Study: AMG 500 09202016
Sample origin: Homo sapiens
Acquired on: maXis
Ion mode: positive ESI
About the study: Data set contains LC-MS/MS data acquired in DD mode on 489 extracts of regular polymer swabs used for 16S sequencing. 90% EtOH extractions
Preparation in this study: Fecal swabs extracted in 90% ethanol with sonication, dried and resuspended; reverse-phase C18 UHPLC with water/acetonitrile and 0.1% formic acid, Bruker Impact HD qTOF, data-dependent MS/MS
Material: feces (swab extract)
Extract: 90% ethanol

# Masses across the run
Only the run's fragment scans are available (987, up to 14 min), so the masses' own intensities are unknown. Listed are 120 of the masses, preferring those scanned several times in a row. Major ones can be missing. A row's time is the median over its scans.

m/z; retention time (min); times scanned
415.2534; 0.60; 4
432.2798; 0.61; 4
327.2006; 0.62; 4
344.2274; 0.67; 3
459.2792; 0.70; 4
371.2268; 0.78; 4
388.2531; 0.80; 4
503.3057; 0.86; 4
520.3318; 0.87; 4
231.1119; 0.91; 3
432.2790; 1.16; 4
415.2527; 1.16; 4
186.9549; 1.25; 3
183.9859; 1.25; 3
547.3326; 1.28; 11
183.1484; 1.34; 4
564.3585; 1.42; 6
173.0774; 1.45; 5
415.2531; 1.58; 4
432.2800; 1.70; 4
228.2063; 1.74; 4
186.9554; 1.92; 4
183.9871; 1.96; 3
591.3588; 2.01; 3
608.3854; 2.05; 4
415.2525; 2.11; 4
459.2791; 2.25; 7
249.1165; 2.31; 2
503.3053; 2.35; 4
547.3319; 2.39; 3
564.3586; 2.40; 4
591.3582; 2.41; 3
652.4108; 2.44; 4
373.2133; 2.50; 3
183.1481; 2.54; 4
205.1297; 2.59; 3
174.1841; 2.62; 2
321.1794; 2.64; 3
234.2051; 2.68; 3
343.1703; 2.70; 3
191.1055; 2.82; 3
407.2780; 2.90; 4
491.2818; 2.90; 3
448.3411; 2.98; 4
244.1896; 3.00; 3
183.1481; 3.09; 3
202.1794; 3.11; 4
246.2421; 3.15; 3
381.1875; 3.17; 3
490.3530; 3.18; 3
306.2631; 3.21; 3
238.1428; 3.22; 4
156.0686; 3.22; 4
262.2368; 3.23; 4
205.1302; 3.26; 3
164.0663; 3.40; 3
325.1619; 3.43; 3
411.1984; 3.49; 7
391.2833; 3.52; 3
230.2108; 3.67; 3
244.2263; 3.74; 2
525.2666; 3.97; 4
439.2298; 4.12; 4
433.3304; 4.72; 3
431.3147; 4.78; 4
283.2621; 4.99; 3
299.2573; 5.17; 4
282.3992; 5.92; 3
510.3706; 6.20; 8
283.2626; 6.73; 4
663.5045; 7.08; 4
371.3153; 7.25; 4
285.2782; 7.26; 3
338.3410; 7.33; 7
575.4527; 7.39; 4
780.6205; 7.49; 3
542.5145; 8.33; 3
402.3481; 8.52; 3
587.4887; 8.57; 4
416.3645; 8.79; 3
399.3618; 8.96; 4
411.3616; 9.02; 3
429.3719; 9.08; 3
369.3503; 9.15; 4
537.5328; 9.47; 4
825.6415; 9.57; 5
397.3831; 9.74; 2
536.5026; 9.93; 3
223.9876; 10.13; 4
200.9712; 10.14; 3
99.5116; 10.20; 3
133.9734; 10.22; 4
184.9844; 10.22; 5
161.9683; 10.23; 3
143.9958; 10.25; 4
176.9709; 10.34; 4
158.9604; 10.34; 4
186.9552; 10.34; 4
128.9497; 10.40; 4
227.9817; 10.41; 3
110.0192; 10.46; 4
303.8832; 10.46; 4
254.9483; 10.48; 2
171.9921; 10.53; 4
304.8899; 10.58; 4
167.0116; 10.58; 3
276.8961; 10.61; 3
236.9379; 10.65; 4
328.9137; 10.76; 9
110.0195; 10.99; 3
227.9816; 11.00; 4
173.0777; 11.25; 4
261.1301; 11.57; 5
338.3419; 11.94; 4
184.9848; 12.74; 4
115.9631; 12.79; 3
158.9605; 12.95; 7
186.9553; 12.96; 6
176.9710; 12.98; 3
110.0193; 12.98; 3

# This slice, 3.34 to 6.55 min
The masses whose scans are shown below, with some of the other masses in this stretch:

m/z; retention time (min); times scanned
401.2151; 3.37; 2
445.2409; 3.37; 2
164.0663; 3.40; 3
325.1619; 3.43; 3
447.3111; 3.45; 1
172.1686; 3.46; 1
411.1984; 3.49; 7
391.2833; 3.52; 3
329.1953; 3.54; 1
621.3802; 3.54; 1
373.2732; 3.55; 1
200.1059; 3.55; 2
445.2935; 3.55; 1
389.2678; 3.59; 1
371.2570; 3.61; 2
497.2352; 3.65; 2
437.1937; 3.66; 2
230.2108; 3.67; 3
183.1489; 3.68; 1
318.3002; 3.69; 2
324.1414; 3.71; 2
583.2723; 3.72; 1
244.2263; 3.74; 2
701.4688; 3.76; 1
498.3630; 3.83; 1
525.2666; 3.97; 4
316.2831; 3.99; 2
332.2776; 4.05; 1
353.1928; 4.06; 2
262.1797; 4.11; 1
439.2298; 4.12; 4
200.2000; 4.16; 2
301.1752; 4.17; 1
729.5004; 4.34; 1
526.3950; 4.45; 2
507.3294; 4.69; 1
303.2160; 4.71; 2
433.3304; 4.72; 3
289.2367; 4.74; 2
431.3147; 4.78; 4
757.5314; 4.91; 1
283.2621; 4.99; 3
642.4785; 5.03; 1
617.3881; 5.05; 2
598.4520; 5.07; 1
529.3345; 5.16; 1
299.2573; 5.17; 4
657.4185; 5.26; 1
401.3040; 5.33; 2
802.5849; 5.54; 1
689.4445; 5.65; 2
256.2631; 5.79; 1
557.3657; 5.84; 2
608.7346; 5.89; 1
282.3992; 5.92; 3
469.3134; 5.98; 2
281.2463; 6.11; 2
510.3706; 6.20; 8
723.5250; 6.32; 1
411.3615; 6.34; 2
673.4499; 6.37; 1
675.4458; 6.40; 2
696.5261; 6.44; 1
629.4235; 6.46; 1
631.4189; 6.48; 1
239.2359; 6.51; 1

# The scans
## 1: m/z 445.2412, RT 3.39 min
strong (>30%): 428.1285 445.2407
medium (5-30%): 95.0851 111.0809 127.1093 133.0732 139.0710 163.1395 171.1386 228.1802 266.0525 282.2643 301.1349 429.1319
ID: Tentative composition C20H38NaO9+. A better scan would help confirm this.

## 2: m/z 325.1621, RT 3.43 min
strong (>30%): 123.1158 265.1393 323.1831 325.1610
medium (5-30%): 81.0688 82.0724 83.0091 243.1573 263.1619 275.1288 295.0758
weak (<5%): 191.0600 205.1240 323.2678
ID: Tentative composition C15H26NaO6+. A better scan would help confirm this. Estimated probability 0.81.
Assigned peaks: 325.1610: C15H26NaO6+ (precursor) | 265.1393: C13H22NaO4+ (loss of C2H4O2) | 243.1573: C13H23O4+ (loss of C2H3NaO2) | 123.1158: C9H15+ | 83.0091: C2H4NaO2+ | 81.0688: C6H9+

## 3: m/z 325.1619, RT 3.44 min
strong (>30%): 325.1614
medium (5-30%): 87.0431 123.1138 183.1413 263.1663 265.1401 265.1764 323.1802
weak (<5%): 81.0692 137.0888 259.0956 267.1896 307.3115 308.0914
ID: Tentative composition C15H26NaO6+. A better scan would help confirm this.

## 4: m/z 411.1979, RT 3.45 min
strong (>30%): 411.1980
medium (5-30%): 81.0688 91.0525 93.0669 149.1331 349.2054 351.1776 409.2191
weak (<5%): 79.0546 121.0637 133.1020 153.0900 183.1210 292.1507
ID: Tentative composition C19H32NaO8+. A better scan would help confirm this.

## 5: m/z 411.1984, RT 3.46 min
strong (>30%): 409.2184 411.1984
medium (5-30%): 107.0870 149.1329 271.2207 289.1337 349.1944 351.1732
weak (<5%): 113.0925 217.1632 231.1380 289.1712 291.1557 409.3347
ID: Tentative composition C19H32NaO8+. A better scan would help confirm this.

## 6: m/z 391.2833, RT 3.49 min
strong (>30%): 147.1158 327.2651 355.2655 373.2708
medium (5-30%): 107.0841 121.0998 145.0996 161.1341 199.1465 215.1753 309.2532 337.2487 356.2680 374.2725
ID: Tentatively 12-Ketolithocholic acid, CC(CCC(=O)O)C1CCC2C3CCC4CC(O)CCC4(C)C3CC(=O)C12C or a related isomer (C24H38O4, [M+H]+). Estimated probability 0.52. Likely class: Steroids and steroid derivatives.
Chance of each structure for C24H38O4 [M+H]+: 0.24 12-Ketolithocholic acid, CC(CCC(=O)O)C1CCC2C3CCC4CC(O)CCC4(C)C3CC(=O)C12C | 0.08 3beta-Hydroxy-11-oxo-5beta-cholan-24-oic Acid, CC(CCC(=O)O)C1CCC2C3CCC4CC(O)CCC4(C)C3C(=O)CC12C | 0.05 3a,7k-chenodeoxy-cholic-acid, CC(CCC(=O)O)C1CCC2C3C(=O)CC4CC(O)CCC4(C)C3CCC12C | 0.63 other
Assigned peaks: 373.2708: C24H37O3+ (loss of H2O) | 337.2487: C24H33O+ (loss of 3 H2O) | 327.2651: C23H35O+ (loss of CH2O2 + H2O) | 309.2532: C23H33+ | 199.1465: C15H19+ | 147.1158: C11H15+ | 145.0996: C11H13+ | 121.0998: C9H13+ | 107.0841: C8H11+

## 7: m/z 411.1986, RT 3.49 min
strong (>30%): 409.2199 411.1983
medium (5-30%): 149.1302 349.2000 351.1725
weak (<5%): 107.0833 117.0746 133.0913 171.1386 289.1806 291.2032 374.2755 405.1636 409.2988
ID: Ion formula C19H32NaO8+; adduct and structure open. A better scan would help confirm this.

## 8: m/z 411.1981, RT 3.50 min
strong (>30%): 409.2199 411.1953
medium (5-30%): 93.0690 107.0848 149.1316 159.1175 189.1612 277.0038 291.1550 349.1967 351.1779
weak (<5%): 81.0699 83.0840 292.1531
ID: Likely formula C19H32O8 ([M+Na]+, ion C19H32NaO8+). Estimated probability 0.85.
Assigned peaks: 411.1953: C19H32NaO8+ (precursor) | 351.1779: C19H27O6+ | 349.1967: C18H30NaO5+ (loss of CH2O3) | 149.1316: C11H17+ | 107.0848: C8H11+ | 93.0690: C7H9+ | 83.0840: C6H11+ | 81.0699: C6H9+

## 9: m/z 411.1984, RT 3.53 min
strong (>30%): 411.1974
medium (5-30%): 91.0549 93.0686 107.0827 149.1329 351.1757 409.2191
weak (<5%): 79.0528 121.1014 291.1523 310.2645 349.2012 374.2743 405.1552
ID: Ion formula C19H32NaO8+; adduct and structure open. A better scan would help confirm this.

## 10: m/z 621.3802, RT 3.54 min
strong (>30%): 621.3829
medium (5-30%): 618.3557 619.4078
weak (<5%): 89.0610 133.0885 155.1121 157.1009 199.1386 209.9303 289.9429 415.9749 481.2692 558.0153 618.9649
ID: No confident match or formula.

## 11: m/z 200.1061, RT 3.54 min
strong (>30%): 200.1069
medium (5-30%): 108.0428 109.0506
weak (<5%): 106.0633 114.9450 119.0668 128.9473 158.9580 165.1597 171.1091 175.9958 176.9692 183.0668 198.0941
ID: Likely formula C13H13NO ([M+H]+, ion C13H14NO+). Estimated probability 0.98.
Chance of each structure for C13H13NO [M+H]+: 0.30 p-(p-Toluidino)phenol, Cc1ccc(Nc2ccc(O)cc2)cc1 | 0.70 other
Assigned peaks: 200.1069: C13H14NO+ (precursor) | 109.0506: C6H7NO+• | 108.0428: C6H6NO+ (loss of C7H8) | 106.0633: C7H8N+ (loss of C6H6O)

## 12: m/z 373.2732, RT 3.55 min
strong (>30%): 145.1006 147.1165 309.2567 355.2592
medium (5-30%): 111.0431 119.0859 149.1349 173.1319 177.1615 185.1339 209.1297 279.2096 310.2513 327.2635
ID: Appears at about the same time as scan 6, and together they fit one molecule, C24H38O4, as [M+H]+ there and [M+H-H2O]+ here. The ion is then C24H37O3+.
Assigned peaks: 355.2592: C24H35O2+ (loss of H2O) | 327.2635: C23H35O+ (loss of CH2O2) | 309.2567: C23H33+ (loss of CH2O2 + H2O) | 279.2096: C21H27+ | 177.1615: C13H21+ | 173.1319: C13H17+ | 147.1165: C11H15+ | 145.1006: C11H13+ | 111.0431: C6H7O2+

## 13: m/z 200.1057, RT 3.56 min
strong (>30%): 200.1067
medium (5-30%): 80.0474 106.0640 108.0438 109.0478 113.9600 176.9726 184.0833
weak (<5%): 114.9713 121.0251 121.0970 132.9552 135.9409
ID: Tentative composition C13H14NO+.

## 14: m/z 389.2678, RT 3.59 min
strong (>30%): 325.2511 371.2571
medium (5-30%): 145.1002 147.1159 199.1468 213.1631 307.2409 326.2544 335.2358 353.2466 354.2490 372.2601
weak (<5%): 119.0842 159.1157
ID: Ion formula C24H37O4+; adduct and structure open. Estimated probability 1.00. Likely class: Steroids and steroid derivatives.
Assigned peaks: 371.2571: C24H35O3+ (loss of H2O) | 353.2466: C24H33O2+ (loss of 2 H2O) | 335.2358: C24H31O+ (loss of 3 H2O) | 325.2511: C23H33O+ (loss of CH2O2 + H2O) | 307.2409: C23H31+ | 213.1631: C16H21+ | 199.1468: C15H19+ | 159.1157: C12H15+ | 147.1159: C11H15+ | 145.1002: C11H13+ | 119.0842: C9H11+

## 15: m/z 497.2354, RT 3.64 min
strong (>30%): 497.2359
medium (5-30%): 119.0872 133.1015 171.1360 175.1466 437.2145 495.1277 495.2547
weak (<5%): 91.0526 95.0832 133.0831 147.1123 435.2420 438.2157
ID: Tentative composition C25H37O10+. A better scan would help confirm this.

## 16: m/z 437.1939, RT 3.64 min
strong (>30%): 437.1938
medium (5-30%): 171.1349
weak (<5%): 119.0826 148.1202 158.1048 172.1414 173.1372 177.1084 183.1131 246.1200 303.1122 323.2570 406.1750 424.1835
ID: Tentative composition C24H30NaO6+. A better scan would help confirm this.

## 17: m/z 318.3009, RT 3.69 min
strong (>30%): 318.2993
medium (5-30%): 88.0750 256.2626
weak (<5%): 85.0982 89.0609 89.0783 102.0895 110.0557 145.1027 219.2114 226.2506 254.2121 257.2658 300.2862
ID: Tentative composition C18H40NO3+. Estimated probability 0.84.
Assigned peaks: 318.2993: C18H40NO3+ (precursor) | 300.2862: C18H38NO2+ (loss of H2O) | 256.2626: C16H34NO+ (loss of C2H6O2) | 226.2506: C15H32N+ (loss of C3H8O3) | 102.0895: C5H12NO+ | 88.0750: C4H10NO+

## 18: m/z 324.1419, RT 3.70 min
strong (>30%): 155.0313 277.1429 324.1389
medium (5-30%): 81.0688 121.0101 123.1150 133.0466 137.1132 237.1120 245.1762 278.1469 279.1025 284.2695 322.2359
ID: Ion formula C14H23NNaO6+; adduct and structure open. A better scan would help confirm this.

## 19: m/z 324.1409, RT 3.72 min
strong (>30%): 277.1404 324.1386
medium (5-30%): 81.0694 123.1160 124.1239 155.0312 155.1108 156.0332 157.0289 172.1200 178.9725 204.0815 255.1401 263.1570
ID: Ion formula C14H23NNaO6+; adduct and structure open. A better scan would help confirm this.

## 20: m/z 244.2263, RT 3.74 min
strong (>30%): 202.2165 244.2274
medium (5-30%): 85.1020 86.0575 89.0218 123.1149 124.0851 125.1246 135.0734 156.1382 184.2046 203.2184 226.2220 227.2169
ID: Losses from the precursor: C2H4O2 to 184.2046.

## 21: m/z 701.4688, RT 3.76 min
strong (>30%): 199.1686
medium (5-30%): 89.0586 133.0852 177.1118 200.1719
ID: Ion formula C34H69O14+; adduct and structure open. Estimated probability 0.96. Likely class: Fatty Acyls.
Assigned peaks: 199.1686: C12H23O2+ | 177.1118: C8H17O4+ | 133.0852: C6H13O3+ | 89.0586: C4H9O2+

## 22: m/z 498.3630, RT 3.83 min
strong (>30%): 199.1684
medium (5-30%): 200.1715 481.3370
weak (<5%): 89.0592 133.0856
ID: [M+NH4]+ of C24H48O9, probably CCCCCCCCCC(=O)OCCOCCOCCOCCOCCOCCOCCO. Estimated probability 0.72. Likely class: Fatty Acyls.
Chance of each structure for C24H48O9 [M+NH4]+: 0.72 CCCCCCCCCC(=O)OCCOCCOCCOCCOCCOCCOCCO | 0.28 other
Assigned peaks: 481.3370: C24H49O9+ (loss of NH3) | 199.1684: C12H23O2+ (*CCOC(=O)CCCCCCCCC) | 89.0592: C4H9O2+ (*CCOCCO)

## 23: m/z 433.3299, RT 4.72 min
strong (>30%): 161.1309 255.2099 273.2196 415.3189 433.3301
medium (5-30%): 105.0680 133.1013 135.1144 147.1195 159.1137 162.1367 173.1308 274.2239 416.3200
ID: Ion formula C27H45O4+; adduct and structure open. Estimated probability 1.00.
Assigned peaks: 433.3301: C27H45O4+ (precursor) | 415.3189: C27H43O3+ (loss of H2O) | 273.2196: C19H29O+ | 255.2099: C19H27+ | 173.1308: C13H17+ | 161.1309: C12H17+ | 133.1013: C10H13+ | 105.0680: C8H9+

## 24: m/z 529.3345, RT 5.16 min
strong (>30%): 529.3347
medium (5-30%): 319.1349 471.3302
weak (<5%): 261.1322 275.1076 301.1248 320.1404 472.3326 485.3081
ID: Likely formula C26H50O9 ([M+Na]+, ion C26H50NaO9+). Estimated probability 0.99.
Chance of each structure for C26H50O9 [M+Na]+: 0.21 CCCCCCCCCCCCCC(=O)OCCOCCOCCOCCOCCOCC(=O)O (in silico) | 0.79 other
Assigned peaks: 529.3347: C26H50NaO9+ (precursor) | 471.3302: C26H47O7+ | 301.1248: C12H22NaO7+ | 275.1076: C10H20NaO7+ | 261.1322: C12H21O6+

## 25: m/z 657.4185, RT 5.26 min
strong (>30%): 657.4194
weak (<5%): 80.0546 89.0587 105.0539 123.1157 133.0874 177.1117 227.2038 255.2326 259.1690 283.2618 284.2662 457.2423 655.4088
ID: No annotation.

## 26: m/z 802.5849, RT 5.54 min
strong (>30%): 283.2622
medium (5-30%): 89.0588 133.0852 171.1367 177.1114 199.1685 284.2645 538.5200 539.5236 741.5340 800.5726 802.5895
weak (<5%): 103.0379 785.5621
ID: Likely formula C40H80O14 ([M+NH4]+, ion C40H84NO14+). Estimated probability 0.94. Likely class: Fatty Acyls.
Chance of each structure for C40H80O14 [M+NH4]+: 0.48 CCCCCCCCCCCCCCCC(=O)OCCOCCOCCOCCOCCOCCOCCOCCOCCOCCOCCOCCO | 0.52 other
Assigned peaks: 802.5895: C40H84NO14+ (precursor) | 741.5340: C38H77O13+ (loss of C2H7NO) | 283.2622: C18H35O2+ | 199.1685: C12H23O2+ | 177.1114: C8H17O4+ | 171.1367: C10H19O2+ | 133.0852: C6H13O3+ | 89.0588: C4H9O2+

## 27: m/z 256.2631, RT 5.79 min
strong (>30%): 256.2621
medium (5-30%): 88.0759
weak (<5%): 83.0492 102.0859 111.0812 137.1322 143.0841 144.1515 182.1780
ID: Likely formula C16H33NO ([M+H]+, ion C16H34NO+). Estimated probability 0.95.
Assigned peaks: 256.2621: C16H34NO+ (precursor) | 137.1322: C10H17+ | 88.0759: C4H10NO+ | 83.0492: C5H7O+

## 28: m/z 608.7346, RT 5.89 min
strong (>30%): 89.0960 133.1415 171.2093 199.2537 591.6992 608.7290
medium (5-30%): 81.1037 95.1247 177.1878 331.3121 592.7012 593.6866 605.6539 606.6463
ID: No annotation.

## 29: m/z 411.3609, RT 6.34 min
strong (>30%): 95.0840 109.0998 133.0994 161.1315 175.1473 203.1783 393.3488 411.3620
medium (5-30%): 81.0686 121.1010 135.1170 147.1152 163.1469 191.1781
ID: Ion formula C29H47O+; adduct and structure open. Estimated probability 1.00. Likely class: Prenol lipids.
Assigned peaks: 411.3620: C29H47O+ (precursor) | 393.3488: C29H45+ (loss of H2O) | 203.1783: C15H23+ | 191.1781: C14H23+ | 175.1473: C13H19+ | 163.1469: C12H19+ | 161.1315: C12H17+ | 147.1152: C11H15+ | 135.1170: C10H15+ | 133.0994: C10H13+ | 121.1010: C9H13+ | 109.0998: C8H13+ | 95.0840: C7H11+ | 81.0686: C6H9+

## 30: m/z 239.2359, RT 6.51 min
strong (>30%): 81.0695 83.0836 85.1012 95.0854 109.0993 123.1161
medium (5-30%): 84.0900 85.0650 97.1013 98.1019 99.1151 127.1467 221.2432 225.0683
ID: Ion formula C16H31O+; adduct and structure open. Estimated probability 1.00. Likely class: Fatty Acyls.
Assigned peaks: 127.1467: C9H19+ | 123.1161: C9H15+ | 109.0993: C8H13+ | 99.1151: C7H15+ | 97.1013: C7H13+ | 95.0854: C7H11+ | 85.1012: C6H13+ | 85.0650: C5H9O+ | 81.0695: C6H9+

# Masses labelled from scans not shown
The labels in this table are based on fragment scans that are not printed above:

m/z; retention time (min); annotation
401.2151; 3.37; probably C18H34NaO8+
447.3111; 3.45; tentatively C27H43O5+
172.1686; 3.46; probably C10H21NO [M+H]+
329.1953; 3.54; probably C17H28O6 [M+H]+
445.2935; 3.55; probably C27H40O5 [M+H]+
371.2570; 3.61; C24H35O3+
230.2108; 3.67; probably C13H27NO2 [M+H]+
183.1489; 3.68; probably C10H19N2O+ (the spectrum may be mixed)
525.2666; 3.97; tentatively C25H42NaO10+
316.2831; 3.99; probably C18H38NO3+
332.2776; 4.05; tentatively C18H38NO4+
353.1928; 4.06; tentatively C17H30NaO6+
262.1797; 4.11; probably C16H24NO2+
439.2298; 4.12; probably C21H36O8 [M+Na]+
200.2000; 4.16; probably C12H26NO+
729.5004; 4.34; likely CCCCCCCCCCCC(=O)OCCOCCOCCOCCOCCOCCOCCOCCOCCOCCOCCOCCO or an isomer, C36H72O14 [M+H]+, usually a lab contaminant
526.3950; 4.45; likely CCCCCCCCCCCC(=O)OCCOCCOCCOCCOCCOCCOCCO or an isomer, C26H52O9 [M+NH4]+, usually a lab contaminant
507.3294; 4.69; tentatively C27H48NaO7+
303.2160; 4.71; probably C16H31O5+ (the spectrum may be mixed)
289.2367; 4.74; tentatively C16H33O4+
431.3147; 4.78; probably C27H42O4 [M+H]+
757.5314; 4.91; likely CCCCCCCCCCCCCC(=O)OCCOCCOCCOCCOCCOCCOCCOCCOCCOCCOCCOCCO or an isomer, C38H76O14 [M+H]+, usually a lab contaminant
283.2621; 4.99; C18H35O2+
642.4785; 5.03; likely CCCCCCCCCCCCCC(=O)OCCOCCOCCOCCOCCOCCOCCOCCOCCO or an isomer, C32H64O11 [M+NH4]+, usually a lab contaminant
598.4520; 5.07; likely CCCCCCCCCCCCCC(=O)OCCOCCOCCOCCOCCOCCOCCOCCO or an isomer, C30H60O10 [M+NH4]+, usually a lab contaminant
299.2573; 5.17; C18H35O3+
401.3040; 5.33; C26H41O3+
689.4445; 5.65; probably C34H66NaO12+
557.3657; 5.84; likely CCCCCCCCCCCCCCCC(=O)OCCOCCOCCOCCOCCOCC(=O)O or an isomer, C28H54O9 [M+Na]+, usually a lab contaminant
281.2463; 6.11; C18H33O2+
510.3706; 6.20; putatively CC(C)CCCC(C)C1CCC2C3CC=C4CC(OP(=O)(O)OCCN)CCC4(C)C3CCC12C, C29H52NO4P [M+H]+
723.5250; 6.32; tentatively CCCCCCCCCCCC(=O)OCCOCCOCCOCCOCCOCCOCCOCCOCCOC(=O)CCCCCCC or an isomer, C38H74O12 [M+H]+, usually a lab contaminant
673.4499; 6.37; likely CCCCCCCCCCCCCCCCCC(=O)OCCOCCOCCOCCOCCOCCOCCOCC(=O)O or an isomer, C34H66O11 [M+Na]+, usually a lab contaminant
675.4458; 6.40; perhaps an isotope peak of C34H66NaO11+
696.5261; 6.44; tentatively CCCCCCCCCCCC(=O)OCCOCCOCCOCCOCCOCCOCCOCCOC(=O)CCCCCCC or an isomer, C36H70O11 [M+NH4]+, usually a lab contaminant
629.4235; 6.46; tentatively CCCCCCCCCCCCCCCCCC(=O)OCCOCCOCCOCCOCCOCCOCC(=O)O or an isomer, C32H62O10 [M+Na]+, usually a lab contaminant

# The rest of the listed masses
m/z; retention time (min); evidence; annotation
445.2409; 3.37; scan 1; tentatively C20H38NaO9+
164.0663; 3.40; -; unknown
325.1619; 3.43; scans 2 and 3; tentatively C15H26NaO6+
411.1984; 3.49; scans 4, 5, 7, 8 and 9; probably C19H32O8 [M+Na]+
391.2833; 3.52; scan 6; tentatively 12-Ketolithocholic acid or an isomer, C24H38O4 [M+H]+
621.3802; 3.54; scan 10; unknown
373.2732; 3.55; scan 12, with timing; probably [M+H-H2O]+ of the molecule that gives 391.2833 (tentatively 12-Ketolithocholic acid or an isomer)
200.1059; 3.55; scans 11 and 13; probably C13H13NO [M+H]+
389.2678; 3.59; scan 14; C24H37O4+
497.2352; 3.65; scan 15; tentatively C25H37O10+
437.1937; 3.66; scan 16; tentatively C24H30NaO6+
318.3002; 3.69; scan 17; tentatively C18H40NO3+
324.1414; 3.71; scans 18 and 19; probably C14H23NNaO6+
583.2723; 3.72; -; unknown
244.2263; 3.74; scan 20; unknown
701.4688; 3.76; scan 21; C34H69O14+
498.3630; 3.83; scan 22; likely CCCCCCCCCC(=O)OCCOCCOCCOCCOCCOCCOCCO, C24H48O9 [M+NH4]+, usually a lab contaminant
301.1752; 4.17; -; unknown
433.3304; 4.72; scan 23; C27H45O4+
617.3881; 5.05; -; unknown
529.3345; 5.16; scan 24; probably C26H50O9 [M+Na]+
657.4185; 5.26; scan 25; unknown
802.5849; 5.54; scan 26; probably C40H80O14 [M+NH4]+
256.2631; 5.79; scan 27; probably C16H33NO [M+H]+
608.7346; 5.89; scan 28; unknown
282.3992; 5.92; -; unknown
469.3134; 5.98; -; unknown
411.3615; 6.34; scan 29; C29H47O+
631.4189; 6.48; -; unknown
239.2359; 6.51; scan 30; C16H31O+

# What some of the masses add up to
- At 3.52 min, 2 masses probably come from one molecule, tentatively 12-Ketolithocholic acid or an isomer (C24H38O4): 391.2833 [M+H]+ and 373.2732 [M+H-H2O]+.